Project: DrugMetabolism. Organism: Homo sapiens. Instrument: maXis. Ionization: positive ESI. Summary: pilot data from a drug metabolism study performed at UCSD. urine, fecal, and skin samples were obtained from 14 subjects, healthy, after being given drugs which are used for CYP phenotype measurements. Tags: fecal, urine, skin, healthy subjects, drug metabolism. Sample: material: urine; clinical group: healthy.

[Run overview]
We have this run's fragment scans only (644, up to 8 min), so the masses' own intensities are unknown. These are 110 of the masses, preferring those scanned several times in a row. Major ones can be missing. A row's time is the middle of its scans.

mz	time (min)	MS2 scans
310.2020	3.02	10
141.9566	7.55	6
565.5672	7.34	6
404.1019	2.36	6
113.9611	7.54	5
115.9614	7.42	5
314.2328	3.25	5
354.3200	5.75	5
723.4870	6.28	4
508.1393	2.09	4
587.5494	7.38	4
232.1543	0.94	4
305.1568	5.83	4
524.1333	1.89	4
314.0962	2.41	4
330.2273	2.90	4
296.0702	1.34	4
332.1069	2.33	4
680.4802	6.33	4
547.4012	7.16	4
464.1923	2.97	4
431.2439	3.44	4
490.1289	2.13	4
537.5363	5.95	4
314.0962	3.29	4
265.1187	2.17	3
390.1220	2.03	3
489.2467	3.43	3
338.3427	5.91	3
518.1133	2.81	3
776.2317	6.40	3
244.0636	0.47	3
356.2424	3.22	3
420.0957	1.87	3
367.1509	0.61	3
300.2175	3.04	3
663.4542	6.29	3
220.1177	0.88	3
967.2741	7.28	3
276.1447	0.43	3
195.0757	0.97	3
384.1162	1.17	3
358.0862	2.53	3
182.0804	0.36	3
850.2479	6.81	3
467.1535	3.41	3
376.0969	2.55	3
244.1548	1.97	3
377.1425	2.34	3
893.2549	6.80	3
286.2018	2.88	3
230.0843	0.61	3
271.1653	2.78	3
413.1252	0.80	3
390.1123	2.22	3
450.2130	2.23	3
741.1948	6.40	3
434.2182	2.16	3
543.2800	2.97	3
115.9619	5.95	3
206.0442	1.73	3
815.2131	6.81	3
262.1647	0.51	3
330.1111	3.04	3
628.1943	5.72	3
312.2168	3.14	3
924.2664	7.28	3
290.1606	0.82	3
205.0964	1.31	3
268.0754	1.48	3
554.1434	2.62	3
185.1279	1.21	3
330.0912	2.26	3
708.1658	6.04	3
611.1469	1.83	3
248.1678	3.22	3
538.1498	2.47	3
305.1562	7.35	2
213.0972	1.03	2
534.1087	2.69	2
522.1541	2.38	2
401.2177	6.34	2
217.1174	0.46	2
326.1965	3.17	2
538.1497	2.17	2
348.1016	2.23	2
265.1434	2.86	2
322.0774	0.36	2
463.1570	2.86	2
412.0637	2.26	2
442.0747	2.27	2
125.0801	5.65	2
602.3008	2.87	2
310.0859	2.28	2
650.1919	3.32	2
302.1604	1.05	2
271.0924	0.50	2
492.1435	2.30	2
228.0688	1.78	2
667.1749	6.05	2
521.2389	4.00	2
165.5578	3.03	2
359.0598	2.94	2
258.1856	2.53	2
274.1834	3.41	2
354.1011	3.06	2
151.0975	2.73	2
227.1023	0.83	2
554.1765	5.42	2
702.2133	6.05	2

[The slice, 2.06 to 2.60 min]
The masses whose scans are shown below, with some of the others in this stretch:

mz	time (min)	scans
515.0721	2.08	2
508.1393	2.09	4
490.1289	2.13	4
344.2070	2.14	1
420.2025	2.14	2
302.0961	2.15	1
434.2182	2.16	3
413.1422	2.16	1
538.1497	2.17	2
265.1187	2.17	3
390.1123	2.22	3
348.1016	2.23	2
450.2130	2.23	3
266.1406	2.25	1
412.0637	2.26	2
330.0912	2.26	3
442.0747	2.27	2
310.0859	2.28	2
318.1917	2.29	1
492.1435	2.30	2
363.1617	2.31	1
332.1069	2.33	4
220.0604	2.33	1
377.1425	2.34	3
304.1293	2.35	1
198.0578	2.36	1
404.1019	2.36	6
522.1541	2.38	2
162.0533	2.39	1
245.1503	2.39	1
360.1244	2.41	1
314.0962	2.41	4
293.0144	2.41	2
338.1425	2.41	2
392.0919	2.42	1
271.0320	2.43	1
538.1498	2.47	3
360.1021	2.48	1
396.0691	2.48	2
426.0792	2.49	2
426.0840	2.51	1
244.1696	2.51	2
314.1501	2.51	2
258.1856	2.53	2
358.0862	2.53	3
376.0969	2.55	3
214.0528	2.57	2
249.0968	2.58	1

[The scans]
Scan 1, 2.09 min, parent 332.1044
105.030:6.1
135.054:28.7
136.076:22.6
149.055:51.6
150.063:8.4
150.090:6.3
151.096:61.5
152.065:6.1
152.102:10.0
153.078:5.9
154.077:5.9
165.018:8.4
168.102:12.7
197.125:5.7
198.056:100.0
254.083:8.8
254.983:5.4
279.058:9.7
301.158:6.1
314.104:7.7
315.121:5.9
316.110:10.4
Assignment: Likely COc1c(C)cnc(CS(=O)c2nc3ccc(O)cc3[nH]2)c1C (C16H17N3O3S, [M+H]+). Likely class: Benzimidazoles.
Peak formulas, by exact mass:
m/z 135.054 C7H7N2O+ (piece *c1nc2ccc(O)cc2[nH]1)
m/z 136.076 C8H10NO+ (piece *c1ncc(C)c(OC)c1C)
m/z 150.063 C7H8N3O+
m/z 150.090 C9H12NO+ (piece *Cc1ncc(C)c(OC)c1C)
m/z 168.102 C9H14NO2+
m/z 198.056 C9H12NO2S+ (piece *S(=O)Cc1ncc(C)c(OC)c1C)
m/z 254.083 C12H16NO3S+
m/z 279.058 C16H11N2OS+
Candidates for C16H17N3O3S [M+H]+, with the chance of each:
COc1c(C)cnc(CS(=O)c2nc3ccc(O)cc3[nH]2)c1C, p=0.70
something else, p=0.30

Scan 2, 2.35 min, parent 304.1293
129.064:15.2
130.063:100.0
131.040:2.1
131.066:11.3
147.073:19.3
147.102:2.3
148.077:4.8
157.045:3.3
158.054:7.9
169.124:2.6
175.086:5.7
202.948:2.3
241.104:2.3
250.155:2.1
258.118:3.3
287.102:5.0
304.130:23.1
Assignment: [M+H]+ of C15H17N3O4; best candidate, uncertain: indol-3-ylacetylglutamine, NC(=O)CCC(NC(=O)Cc1c[nH]c2ccccc12)C(=O)O. Likely class: Carboxylic acids and derivatives.
Peak formulas, by exact mass:
m/z 129.064 C5H9N2O2+
m/z 130.063 C9H8N+
m/z 158.054 C5H8N3O3+
m/z 175.086 C10H11N2O+
m/z 287.102 C15H15N2O4+
m/z 304.130 C15H18N3O4+ precursor
Candidates for C15H17N3O4 [M+H]+, with the chance of each:
indol-3-ylacetylglutamine, NC(=O)CCC(NC(=O)Cc1c[nH]c2ccccc12)C(=O)O, p=0.64
NC(=O)CCC(NC(=O)Cc1cc2ccccc2[nH]1)C(=O)O, p=0.05
something else, p=0.31

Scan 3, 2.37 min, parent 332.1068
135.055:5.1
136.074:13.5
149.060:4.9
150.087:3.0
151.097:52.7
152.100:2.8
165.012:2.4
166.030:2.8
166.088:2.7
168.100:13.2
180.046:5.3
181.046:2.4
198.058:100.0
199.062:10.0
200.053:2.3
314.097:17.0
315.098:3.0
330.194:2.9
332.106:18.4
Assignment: Likely COc1c(C)cnc(CS(=O)c2nc3ccc(O)cc3[nH]2)c1C (C16H17N3O3S, [M+H]+). Likely class: Benzimidazoles.
Peak formulas, by exact mass:
m/z 135.055 C7H7N2O+ (piece *c1nc2ccc(O)cc2[nH]1)
m/z 136.074 C8H10NO+ (piece *c1ncc(C)c(OC)c1C)
m/z 149.060 C9H9O2+
m/z 168.100 C9H14NO2+
m/z 180.046 C9H10NOS+
m/z 198.058 C9H12NO2S+ (piece *S(=O)Cc1ncc(C)c(OC)c1C)
m/z 314.097 C16H16N3O2S+
m/z 332.106 C16H18N3O3S+ precursor
Candidates for C16H17N3O3S [M+H]+, with the chance of each:
COc1c(C)cnc(CS(=O)c2nc3ccc(O)cc3[nH]2)c1C, p=0.74
COc1c(C)cnc(CS(=O)c2nc3c([nH]2)C=CCC3=O)c1C, p=0.03
something else, p=0.23

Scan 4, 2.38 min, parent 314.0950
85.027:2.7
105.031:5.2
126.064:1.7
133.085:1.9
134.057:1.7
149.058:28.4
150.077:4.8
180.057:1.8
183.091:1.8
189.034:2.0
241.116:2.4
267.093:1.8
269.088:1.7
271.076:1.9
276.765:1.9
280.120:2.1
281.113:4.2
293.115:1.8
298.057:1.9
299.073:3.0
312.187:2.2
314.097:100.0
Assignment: Tentative composition C16H16N3O2S+. Another ion of the same compound would help confirm this.
Peak formulas, by exact mass:
m/z 126.064 C5H8N3O+
m/z 149.058 C9H9O2+
m/z 180.057 C8H10N3S+
m/z 183.091 C12H11N2+
m/z 314.097 C16H16N3O2S+ precursor

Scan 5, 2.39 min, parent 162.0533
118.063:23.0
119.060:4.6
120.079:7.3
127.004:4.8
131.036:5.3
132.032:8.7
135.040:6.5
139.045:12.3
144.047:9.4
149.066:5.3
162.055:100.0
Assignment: Composition C9H8NO2+; not identified further. This scan alone may not settle the call.

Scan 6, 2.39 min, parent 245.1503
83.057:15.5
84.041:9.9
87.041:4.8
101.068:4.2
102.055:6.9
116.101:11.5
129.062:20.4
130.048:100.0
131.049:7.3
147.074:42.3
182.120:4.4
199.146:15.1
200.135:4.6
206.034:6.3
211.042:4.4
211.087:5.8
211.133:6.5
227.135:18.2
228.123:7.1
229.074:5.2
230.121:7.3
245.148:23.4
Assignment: [M+H]+ of C11H20N2O4; probably hexanoylglutamine, CCCCCC(=O)NC(CCC(N)=O)C(=O)O or a near isomer.

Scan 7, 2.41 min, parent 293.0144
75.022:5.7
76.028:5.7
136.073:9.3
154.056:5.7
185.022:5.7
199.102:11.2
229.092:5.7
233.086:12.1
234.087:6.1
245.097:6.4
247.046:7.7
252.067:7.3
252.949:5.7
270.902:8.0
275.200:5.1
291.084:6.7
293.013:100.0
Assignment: Composition C9H10N4NaO2S2+; not identified further. Another ion of the same compound would help confirm this.

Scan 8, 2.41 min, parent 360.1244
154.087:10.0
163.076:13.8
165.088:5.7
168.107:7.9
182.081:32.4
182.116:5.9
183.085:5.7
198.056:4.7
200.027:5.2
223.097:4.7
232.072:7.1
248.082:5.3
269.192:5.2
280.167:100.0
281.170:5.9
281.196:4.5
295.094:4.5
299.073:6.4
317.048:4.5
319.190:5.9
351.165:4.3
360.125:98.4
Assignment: Precursor loses SO3 to 280.167. By mass alone: 154.087 C8H12NO2+. Ranked ion formulas (unconfirmed): C19H22NO4S+, score 0.27.

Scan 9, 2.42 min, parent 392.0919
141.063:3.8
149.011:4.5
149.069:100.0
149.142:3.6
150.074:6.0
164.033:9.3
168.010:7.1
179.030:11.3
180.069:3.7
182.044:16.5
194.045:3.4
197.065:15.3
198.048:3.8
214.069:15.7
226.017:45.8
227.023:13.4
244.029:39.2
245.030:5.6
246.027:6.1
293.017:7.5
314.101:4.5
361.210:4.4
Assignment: Level 3: related to the [M+H]+ ion of a known compound, COc1ccc2[nH]c(S(=O)Cc3ncc(C(=O)O)c(OC)c3C)nc2c1, with +O (+15.9949 Da). That gives C17H17N3O6S ([M+H]+). The link is tentative.
Peak formulas, by exact mass:
m/z 149.069 C8H9N2O+
m/z 179.030 C4H7N2O6+
m/z 182.044 C8H8NO4+

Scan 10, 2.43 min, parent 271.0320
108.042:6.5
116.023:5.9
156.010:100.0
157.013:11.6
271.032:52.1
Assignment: [M+H]+, C9H10N4O2S2, Cc1nnc(NS(=O)(=O)c2ccc(N)cc2)s1, sulfamethizole [level 2]. Compound class: Benzene and substituted derivatives.
Peak formulas, by exact mass:
m/z 156.010 C6H6NO2S+ (piece *S(=O)(=O)c1ccc(N)cc1)
m/z 271.032 C9H11N4O2S2+ precursor

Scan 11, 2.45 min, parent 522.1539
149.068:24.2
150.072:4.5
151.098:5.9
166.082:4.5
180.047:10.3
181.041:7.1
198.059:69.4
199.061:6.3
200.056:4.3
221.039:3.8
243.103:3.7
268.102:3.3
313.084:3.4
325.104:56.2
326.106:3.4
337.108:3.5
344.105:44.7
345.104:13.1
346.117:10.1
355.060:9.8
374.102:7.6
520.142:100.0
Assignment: Tentative composition C23H28N3O9S+. This scan alone may not settle the call.
Peak formulas, by exact mass:
m/z 166.082 C4H12N3O4+
m/z 180.047 C9H10NOS+
m/z 181.041 C8H9N2OS+
m/z 198.059 C5H12NO7+

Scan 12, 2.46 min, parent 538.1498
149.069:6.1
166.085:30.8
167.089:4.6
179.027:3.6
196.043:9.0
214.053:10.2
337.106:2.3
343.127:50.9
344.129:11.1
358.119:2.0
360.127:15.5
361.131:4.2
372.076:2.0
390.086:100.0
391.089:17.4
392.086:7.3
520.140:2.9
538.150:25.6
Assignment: [M+H]+ of C23H27N3O10S; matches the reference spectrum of COc1ccc2[nH]c(S(=O)Cc3ncc(COC4OC(C(=O)O)C(O)C(O)C4O)c(OC)c3C)nc2c1. Stereochemistry is not determined.
Peak formulas, by exact mass:
m/z 149.069 C8H9N2O+
m/z 166.085 C9H12NO2+
m/z 520.140 C23H26N3O9S+
m/z 538.150 C23H28N3O10S+ precursor

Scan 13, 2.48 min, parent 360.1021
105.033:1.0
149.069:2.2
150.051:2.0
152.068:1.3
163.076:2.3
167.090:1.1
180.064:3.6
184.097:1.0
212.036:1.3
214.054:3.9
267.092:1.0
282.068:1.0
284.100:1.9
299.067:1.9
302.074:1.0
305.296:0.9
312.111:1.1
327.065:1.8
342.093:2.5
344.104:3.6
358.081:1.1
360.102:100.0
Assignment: [M+H]+ of C17H17N3O4S; best candidate, uncertain: Omeprazole sulfide 5-carboxylic acid, COc1ccc2nc(SCc3ncc(C(=O)O)c(OC)c3C)[nH]c2c1. Likely class: Benzimidazoles. This scan alone may not settle the call.
Peak formulas, by exact mass:
m/z 105.033 C7H5O+
m/z 149.069 C8H9N2O+
m/z 150.051 C3H8N3O4+
m/z 180.064 C9H10NO3+
m/z 212.036 C9H10NO3S+
m/z 267.092 C16H15N2S+
m/z 282.068 C15H12N3OS+
m/z 284.100 C15H14N3O3+
m/z 360.102 C17H18N3O4S+ precursor
Candidates for C17H17N3O4S [M+H]+, with the chance of each:
Omeprazole sulfide 5-carboxylic acid, COc1ccc2nc(SCc3ncc(C(=O)O)c(OC)c3C)[nH]c2c1, p=0.69
something else, p=0.31

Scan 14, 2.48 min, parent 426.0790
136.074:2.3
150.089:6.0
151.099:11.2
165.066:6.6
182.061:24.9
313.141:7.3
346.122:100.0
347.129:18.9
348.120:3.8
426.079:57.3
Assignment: Likely formula C17H19N3O6S2 ([M+H]+, ion C17H20N3O6S2+). This scan alone may not settle the call.
Peak formulas, by exact mass:
m/z 150.089 C9H12NO+
m/z 165.066 C8H9N2O2+
m/z 182.061 C9H12NOS+
m/z 346.122 C17H20N3O3S+
m/z 426.079 C17H20N3O6S2+ precursor

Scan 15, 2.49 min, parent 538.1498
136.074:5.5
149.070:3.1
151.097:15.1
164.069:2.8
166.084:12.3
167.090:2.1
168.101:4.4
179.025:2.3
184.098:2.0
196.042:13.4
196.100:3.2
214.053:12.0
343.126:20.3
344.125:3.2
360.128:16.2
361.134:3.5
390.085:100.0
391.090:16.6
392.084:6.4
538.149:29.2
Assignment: [M+H]+ of C23H27N3O10S; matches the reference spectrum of COc1ccc2[nH]c(S(=O)Cc3ncc(COC4OC(C(=O)O)C(O)C(O)C4O)c(OC)c3C)nc2c1. Stereochemistry is not determined.
Peak formulas, by exact mass:
m/z 136.074 C8H10NO+
m/z 149.070 C8H9N2O+
m/z 151.097 C6H15O4+
m/z 164.069 C9H10NO2+
m/z 166.084 C9H12NO2+
m/z 179.025 C8H7N2OS+
m/z 392.084 C20H14N3O6+
m/z 538.149 C23H28N3O10S+ precursor

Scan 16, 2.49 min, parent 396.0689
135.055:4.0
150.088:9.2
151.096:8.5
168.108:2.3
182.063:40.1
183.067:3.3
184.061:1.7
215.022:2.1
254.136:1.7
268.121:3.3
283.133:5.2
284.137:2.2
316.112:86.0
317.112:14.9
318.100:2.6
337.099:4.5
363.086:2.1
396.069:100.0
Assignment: Likely formula C16H17N3O5S2 ([M+H]+, ion C16H18N3O5S2+).
Peak formulas, by exact mass:
m/z 135.055 C7H7N2O+
m/z 182.063 C9H12NOS+
m/z 316.112 C16H18N3O2S+
m/z 317.112 C16H17N2O5+
m/z 396.069 C16H18N3O5S2+ precursor
Candidates for C16H17N3O5S2 [M+H]+, with the chance of each:
COc1c(C)cnc(CSc2nc3ccc(OS(=O)(=O)O)cc3[nH]2)c1C (in silico), p=0.18
something else, p=0.82

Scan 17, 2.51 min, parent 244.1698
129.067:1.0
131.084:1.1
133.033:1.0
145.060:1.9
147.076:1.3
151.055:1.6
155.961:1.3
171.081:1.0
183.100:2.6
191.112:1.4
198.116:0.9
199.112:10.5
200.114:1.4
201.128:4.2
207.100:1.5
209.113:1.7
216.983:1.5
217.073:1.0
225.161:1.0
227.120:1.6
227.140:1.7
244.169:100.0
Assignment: Tentative composition C16H22NO+.

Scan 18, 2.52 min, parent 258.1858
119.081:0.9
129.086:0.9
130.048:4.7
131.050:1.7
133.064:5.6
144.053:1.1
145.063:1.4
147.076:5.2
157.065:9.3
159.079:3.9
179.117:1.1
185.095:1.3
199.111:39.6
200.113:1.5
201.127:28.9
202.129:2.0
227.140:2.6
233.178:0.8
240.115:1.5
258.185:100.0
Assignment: Composition C17H24NO+; not identified further. Likely class: Morphinans.
Peak formulas, by exact mass:
m/z 133.064 C9H9O+
m/z 157.065 C11H9O+
m/z 159.079 C11H11O+
m/z 199.111 C14H15O+
m/z 201.127 C14H17O+
m/z 227.140 C16H19O+
m/z 258.185 C17H24NO+ precursor

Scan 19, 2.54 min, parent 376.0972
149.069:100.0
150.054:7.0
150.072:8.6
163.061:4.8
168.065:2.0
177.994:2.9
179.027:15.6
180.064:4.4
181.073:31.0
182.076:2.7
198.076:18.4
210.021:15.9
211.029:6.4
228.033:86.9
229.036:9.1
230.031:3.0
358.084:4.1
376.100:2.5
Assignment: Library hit: COc1ccc2[nH]c(S(=O)Cc3ncc(C(=O)O)c(OC)c3C)nc2c1; C17H17N3O5S; [M+H]+.
Peak formulas, by exact mass:
m/z 149.069 C8H9N2O+ (piece *c1nc2cc(OC)ccc2[nH]1)
m/z 150.054 C8H8NO2+
m/z 168.065 C8H10NO3+ (piece *c1ncc(C(=O)O)c(OC)c1C)
m/z 179.027 C8H7N2OS+
m/z 180.064 C9H10NO3+ (piece *Cc1ncc(C(=O)O)c(OC)c1C)
m/z 198.076 C9H12NO4+
m/z 210.021 C9H8NO3S+
m/z 228.033 C9H10NO4S+ (piece *S(=O)Cc1ncc(C(=O)O)c(OC)c1C)
m/z 358.084 C17H16N3O4S+

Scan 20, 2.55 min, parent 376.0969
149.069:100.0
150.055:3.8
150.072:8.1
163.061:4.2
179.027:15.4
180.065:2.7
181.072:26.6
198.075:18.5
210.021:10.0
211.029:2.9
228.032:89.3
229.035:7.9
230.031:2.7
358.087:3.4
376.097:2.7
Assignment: Level 2: C17H17N3O5S | [M+H]+ | COc1ccc2[nH]c(S(=O)Cc3ncc(C(=O)O)c(OC)c3C)nc2c1 Isomers are not excluded.
Peak formulas, by exact mass:
m/z 149.069 C8H9N2O+ (piece *c1nc2cc(OC)ccc2[nH]1)
m/z 179.027 C8H7N2OS+
m/z 180.065 C9H10NO3+ (piece *Cc1ncc(C(=O)O)c(OC)c1C)
m/z 198.075 C9H12NO4+
m/z 210.021 C9H8NO3S+
m/z 228.032 C9H10NO4S+ (piece *S(=O)Cc1ncc(C(=O)O)c(OC)c1C)
m/z 376.097 C17H18N3O5S+ precursor

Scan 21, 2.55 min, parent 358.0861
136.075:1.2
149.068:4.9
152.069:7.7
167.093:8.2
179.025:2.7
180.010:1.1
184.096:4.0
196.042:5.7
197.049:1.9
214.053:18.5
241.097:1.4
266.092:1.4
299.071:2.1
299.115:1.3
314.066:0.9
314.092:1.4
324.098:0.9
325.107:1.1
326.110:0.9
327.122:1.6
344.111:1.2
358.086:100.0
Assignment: Tentative composition C17H16N3O4S+.
Peak formulas, by exact mass:
m/z 136.075 C8H10NO+
m/z 149.068 C8H9N2O+
m/z 152.069 C8H10NO2+
m/z 179.025 C8H7N2OS+
m/z 180.010 C8H6NO2S+
m/z 196.042 C9H10NO2S+
m/z 214.053 C9H12NO3S+
m/z 241.097 C14H13N2O2+
m/z 314.092 C16H16N3O2S+
m/z 324.098 C17H14N3O4+
m/z 326.110 C17H16N3O4+
m/z 358.086 C17H16N3O4S+ precursor

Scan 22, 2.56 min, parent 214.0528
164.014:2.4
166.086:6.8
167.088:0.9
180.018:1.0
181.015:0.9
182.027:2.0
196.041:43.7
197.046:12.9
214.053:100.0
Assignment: Tentative composition C9H12NO3S+. This scan alone may not settle the call.
Peak formulas, by exact mass:
m/z 164.014 C8H6NOS+
m/z 166.086 C9H12NO2+
m/z 182.027 C8H8NO2S+
m/z 196.041 C9H10NO2S+
m/z 214.053 C9H12NO3S+ precursor

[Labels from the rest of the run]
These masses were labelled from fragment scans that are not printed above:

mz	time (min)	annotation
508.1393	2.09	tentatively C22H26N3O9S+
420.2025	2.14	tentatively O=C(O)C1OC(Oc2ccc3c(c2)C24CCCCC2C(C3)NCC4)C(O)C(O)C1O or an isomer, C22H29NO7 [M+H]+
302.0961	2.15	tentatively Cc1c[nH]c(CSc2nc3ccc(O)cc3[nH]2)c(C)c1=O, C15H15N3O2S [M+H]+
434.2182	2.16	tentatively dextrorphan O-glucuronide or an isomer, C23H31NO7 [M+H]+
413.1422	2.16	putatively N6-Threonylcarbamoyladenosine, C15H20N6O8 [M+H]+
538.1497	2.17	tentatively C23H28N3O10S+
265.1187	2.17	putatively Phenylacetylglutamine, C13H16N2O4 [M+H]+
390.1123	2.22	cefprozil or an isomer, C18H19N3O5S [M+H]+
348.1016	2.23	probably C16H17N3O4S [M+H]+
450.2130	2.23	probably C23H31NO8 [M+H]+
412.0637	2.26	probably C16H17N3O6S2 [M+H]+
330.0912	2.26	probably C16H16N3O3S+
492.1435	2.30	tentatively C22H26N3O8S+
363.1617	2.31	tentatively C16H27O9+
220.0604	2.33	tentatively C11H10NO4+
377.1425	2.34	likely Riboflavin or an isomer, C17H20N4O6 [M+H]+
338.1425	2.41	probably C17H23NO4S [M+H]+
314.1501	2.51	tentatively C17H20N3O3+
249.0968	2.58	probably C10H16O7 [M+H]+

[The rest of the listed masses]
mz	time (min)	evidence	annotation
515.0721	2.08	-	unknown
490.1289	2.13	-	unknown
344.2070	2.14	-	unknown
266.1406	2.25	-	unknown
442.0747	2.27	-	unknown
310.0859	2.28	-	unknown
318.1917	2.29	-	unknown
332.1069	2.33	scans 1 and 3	likely COc1c(C)cnc(CS(=O)c2nc3ccc(O)cc3[nH]2)c1C, C16H17N3O3S [M+H]+
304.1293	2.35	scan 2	tentatively indol-3-ylacetylglutamine, C15H17N3O4 [M+H]+
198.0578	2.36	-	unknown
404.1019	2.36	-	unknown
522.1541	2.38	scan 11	tentatively C23H28N3O9S+
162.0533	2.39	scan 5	probably C9H8NO2+
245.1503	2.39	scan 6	likely hexanoylglutamine or an isomer, C11H20N2O4 [M+H]+
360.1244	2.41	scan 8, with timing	probably [M+Na]+ of the molecule that gives 338.1425 (C17H23NO4S)
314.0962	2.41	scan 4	tentatively C16H16N3O2S+
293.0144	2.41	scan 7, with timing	probably [M+Na]+ of the molecule that gives 271.0320 (putatively sulfamethizole), often an added standard
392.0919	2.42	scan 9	probably C17H17N3O6S [M+H]+
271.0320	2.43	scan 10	putatively sulfamethizole, C9H10N4O2S2 [M+H]+, often an added standard
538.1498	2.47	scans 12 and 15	putatively COc1ccc2[nH]c(S(=O)Cc3ncc(COC4OC(C(=O)O)C(O)C(O)C4O)c(OC)c3C)nc2c1 or an isomer, C23H27N3O10S [M+H]+
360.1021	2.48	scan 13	tentatively Omeprazole sulfide 5-carboxylic acid, C17H17N3O4S [M+H]+
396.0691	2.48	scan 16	probably C16H17N3O5S2 [M+H]+
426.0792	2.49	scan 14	probably C17H19N3O6S2 [M+H]+
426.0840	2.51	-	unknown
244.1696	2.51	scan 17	tentatively C16H22NO+
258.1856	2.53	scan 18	C17H24NO+
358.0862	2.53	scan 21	tentatively C17H16N3O4S+
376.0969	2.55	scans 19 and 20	putatively COc1ccc2[nH]c(S(=O)Cc3ncc(C(=O)O)c(OC)c3C)nc2c1, C17H17N3O5S [M+H]+
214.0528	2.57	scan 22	tentatively C9H12NO3S+

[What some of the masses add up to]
- At 2.41 min, 2 masses probably come from one molecule, C17H23NO4S: 338.1425 [M+H]+ and 360.1244 [M+Na]+.
- At 2.43 min, 2 masses probably come from one molecule, putatively sulfamethizole (C9H10N4O2S2), often an added standard: 271.0320 [M+H]+ and 293.0144 [M+Na]+.